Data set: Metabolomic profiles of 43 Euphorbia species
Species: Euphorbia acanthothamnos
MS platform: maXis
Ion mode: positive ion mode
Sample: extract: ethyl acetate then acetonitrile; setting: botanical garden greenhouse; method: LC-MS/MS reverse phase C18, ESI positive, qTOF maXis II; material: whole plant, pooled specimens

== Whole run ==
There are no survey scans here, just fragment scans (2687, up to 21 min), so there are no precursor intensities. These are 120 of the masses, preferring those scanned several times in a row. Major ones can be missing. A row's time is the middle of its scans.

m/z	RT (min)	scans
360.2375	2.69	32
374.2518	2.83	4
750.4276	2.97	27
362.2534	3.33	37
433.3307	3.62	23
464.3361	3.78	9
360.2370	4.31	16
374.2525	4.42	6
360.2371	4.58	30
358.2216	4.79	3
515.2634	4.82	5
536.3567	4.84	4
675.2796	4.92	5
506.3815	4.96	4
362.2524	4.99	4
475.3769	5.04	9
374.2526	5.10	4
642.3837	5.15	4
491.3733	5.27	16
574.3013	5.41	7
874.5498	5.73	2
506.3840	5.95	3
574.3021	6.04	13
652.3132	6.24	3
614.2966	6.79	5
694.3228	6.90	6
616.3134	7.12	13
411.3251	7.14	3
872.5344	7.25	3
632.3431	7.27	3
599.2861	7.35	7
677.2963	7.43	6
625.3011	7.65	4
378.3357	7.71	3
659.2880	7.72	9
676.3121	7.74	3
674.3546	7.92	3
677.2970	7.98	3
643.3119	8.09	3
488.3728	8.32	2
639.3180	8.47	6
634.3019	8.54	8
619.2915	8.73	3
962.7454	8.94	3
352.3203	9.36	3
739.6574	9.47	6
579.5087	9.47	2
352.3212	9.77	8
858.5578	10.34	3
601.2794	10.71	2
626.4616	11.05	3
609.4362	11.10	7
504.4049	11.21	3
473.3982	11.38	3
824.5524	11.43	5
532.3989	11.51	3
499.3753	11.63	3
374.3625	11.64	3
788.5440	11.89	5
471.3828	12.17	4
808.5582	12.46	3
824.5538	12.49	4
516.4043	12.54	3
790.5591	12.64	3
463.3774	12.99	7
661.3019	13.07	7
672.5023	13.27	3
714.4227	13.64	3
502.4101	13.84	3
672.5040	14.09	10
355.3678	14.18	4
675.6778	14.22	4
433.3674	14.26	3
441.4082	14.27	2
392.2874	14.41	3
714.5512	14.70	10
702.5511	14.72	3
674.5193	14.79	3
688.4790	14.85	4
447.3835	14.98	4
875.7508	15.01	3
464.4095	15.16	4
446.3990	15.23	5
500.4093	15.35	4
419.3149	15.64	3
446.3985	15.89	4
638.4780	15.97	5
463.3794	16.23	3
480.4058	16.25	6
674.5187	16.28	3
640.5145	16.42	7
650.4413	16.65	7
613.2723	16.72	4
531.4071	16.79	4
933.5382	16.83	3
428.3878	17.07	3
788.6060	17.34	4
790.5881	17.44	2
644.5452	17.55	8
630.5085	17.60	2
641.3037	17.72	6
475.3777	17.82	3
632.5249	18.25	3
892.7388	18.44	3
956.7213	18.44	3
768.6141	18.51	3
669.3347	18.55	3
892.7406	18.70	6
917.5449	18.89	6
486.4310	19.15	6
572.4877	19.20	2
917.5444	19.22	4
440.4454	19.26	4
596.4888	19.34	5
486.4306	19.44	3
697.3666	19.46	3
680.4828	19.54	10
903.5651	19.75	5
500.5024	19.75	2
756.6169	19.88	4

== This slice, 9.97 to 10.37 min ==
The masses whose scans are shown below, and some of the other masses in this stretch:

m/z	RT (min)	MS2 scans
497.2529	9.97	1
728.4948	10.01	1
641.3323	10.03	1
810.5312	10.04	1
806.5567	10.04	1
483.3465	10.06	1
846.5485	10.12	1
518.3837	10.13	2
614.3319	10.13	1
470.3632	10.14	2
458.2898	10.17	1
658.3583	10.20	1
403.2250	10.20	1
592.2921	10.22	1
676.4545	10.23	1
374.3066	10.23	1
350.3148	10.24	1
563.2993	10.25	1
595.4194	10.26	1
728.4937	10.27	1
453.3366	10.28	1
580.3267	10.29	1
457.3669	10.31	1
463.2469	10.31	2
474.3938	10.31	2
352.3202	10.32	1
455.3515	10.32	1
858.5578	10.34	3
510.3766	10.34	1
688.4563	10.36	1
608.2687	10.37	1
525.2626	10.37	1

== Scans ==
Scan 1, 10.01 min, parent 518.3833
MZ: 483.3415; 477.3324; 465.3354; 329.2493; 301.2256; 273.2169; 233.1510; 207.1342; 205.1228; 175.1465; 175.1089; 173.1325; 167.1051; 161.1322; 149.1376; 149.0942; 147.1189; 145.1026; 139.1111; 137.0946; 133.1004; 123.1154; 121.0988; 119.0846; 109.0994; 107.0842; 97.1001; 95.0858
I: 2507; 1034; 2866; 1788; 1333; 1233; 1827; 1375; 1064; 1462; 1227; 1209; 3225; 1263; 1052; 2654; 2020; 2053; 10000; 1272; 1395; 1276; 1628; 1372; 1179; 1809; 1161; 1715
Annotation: Assigned product ions: 167.1051 C10H15O2+, 139.1111 C9H15O+. Ion C31H52NO5+, likely [M+NH4]+ of C31H48O5; structure open.

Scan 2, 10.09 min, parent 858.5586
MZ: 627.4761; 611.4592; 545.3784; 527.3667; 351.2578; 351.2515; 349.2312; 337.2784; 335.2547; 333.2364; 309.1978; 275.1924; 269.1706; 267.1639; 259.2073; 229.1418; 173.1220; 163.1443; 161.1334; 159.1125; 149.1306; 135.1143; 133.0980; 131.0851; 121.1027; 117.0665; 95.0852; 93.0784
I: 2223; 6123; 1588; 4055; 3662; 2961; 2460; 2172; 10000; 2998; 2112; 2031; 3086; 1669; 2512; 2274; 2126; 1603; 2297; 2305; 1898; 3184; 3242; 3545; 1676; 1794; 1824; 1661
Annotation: Small ions: 131.0851 C10H11+, 95.0852 C7H11+. Formula: undetermined. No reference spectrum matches.

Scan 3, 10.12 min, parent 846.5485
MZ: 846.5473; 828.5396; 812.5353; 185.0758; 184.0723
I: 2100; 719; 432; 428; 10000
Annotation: Best ion formula, uncertain: C44H81NO12P+.

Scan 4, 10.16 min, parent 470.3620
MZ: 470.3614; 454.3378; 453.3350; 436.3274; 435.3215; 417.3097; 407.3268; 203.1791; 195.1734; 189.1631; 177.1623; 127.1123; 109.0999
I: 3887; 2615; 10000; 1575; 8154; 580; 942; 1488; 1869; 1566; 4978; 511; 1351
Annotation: Fragments: 453.3350 C30H45O3+, 435.3215 C30H43O2+, 195.1734 C13H23O+, 177.1623 C13H21+. Composition C30H48NO3+; not identified further.

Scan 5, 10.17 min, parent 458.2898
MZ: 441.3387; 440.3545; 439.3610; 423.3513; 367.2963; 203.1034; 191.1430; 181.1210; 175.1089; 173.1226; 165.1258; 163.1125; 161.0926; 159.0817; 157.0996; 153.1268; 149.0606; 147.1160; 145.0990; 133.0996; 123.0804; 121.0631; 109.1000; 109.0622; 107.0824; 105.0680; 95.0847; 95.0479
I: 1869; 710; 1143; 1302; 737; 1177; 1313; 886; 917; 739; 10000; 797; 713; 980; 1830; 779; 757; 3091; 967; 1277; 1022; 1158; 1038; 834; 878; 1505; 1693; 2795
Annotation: Composition C27H40NO5+; not identified further.

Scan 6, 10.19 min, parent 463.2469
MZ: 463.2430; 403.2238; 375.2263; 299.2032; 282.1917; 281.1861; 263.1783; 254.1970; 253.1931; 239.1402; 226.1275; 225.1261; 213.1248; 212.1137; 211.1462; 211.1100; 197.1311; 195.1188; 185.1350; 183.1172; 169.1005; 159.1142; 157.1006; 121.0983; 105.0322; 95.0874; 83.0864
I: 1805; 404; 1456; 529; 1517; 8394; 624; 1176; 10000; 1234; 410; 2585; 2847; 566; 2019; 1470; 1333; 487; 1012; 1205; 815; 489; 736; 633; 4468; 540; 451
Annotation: Best ion formula, uncertain: C27H36NaO5+. This ion alone may not settle the call.

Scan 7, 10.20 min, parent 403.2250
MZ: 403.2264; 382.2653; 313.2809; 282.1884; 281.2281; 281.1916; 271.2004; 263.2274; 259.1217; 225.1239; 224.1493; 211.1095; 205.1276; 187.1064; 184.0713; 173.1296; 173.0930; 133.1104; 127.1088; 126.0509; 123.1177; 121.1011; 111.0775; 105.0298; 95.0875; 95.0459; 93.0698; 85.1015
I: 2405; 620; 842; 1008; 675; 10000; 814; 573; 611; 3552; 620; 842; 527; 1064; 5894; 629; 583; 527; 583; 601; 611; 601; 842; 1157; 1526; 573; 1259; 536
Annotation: Small ions: 93.0698 C7H9+. Formula: undetermined. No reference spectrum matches.

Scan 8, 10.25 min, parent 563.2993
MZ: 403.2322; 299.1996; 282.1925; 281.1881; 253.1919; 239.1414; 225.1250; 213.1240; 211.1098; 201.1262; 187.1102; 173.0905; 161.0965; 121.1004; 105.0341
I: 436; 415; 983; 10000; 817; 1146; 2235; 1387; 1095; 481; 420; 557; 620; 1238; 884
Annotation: Best ion formula, uncertain: C34H43O7+.

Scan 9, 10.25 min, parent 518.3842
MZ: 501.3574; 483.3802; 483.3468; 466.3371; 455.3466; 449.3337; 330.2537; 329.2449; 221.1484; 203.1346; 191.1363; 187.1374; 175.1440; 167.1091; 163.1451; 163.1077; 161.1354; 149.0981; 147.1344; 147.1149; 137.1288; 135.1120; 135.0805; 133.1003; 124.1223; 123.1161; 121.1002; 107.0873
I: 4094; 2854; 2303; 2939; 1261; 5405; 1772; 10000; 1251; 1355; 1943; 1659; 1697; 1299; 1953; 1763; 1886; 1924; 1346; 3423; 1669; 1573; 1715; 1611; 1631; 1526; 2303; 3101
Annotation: Best ion formula, uncertain: C31H52NO5+. Much of the strong signal is not assigned to this ion.

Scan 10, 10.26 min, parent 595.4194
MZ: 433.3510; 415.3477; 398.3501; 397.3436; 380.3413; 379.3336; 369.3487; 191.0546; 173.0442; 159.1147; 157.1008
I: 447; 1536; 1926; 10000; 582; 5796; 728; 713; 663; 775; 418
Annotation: Ion C34H59O8+, likely [M+H]+ of C34H58O8; structure open. Class: Steroids and steroid derivatives.

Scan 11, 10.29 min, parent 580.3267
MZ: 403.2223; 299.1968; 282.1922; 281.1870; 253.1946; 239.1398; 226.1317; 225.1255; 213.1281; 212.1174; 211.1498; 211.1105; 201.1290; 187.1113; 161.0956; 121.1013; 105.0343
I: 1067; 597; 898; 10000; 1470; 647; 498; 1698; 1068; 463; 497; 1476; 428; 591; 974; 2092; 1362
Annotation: Fragment formulas: 281.1870 C20H25O+, 225.1255 C16H17O+, 211.1105 C15H15O+. Best ion formula, uncertain: C34H46NO7+.

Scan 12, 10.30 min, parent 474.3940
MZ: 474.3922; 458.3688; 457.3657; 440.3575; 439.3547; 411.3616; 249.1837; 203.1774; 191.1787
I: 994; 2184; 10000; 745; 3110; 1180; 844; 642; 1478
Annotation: Composition C30H52NO3+; not identified further.

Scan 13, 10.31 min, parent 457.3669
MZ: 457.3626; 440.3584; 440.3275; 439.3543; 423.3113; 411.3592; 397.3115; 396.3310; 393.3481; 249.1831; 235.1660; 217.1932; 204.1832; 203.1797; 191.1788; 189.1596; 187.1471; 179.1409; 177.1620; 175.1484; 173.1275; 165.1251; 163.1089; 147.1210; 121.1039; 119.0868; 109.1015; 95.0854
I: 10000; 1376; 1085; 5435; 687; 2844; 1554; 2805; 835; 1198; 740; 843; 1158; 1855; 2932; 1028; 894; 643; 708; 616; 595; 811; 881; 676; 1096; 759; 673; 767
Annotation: Precursor loses H2O to 439.3543, CH2O2 to 411.3592, CH2O2 + H2O to 393.3481. Composition C30H49O3+; not identified further.

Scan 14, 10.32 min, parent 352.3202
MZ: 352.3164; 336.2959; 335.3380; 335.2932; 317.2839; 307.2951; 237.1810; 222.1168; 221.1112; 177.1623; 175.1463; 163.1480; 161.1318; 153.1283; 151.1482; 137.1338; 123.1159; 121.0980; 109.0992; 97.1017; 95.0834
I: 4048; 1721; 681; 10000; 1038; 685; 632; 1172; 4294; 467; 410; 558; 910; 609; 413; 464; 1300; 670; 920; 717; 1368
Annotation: Composition C22H42NO2+; not identified further.

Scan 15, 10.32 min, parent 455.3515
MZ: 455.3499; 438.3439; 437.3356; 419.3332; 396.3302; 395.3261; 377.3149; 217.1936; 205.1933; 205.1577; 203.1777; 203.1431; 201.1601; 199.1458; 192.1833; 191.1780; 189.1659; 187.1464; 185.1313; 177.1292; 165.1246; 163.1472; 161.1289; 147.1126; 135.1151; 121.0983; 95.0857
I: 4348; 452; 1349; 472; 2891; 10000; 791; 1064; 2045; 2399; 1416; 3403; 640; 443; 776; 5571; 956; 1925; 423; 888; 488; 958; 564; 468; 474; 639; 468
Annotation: Ion C30H47O3+, likely [M+H]+ of C30H46O3; structure open.

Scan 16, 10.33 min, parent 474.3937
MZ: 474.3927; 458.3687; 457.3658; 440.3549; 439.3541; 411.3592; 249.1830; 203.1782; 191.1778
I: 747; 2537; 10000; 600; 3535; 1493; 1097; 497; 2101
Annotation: Composition C30H52NO3+; not identified further.

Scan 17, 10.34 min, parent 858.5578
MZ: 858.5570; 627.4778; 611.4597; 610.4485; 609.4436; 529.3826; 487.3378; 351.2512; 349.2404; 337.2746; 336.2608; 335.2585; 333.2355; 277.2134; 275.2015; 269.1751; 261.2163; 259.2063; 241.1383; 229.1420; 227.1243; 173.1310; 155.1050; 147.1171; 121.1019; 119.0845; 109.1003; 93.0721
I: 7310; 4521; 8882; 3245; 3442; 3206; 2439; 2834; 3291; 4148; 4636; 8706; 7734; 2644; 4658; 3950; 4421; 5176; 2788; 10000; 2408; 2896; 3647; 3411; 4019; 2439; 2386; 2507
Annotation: Small ions: 173.1310 C13H17+, 119.0845 C9H11+, 109.1003 C8H13+. Formula: undetermined. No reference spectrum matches.

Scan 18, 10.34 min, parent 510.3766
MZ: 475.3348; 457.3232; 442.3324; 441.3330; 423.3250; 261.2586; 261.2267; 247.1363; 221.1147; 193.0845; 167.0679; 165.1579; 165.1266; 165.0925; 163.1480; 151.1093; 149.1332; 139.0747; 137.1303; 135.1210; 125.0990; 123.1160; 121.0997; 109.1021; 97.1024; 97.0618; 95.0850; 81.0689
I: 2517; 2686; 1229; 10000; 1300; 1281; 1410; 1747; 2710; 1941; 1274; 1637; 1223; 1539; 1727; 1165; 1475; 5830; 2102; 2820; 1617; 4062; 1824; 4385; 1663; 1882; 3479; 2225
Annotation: Small ions: 165.1266 C11H17O+, 139.0747 C8H11O2+, 123.1160 C9H15+, 95.0850 C7H11+, 81.0689 C6H9+. Formula: undetermined. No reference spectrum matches.

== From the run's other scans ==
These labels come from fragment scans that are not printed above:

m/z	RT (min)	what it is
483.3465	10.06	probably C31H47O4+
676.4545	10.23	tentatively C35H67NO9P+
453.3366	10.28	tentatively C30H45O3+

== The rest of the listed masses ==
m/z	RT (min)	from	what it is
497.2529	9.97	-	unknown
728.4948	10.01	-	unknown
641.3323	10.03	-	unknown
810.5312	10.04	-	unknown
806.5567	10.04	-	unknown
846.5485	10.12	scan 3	tentatively C44H81NO12P+
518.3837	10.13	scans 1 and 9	probably C31H48O5 [M+NH4]+
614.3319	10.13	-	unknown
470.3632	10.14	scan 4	C30H48NO3+
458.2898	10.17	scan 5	C27H40NO5+
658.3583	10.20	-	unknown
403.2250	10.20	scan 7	unknown
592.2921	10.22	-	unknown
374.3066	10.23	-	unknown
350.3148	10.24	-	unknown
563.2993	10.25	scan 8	tentatively C34H43O7+
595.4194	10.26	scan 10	probably C34H58O8 [M+H]+
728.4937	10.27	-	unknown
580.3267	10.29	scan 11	tentatively C34H46NO7+
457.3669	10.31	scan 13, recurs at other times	probably C30H49O3+ (perhaps background, or a peak's tail)
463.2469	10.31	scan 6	tentatively C27H36NaO5+
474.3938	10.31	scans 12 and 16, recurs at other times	C30H52NO3+ (perhaps background, or a peak's tail)
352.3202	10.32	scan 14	C22H42NO2+
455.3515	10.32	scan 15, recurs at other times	probably C30H46O3 [M+H]+ (perhaps background, or a peak's tail)
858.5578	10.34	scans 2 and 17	unknown
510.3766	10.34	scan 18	unknown
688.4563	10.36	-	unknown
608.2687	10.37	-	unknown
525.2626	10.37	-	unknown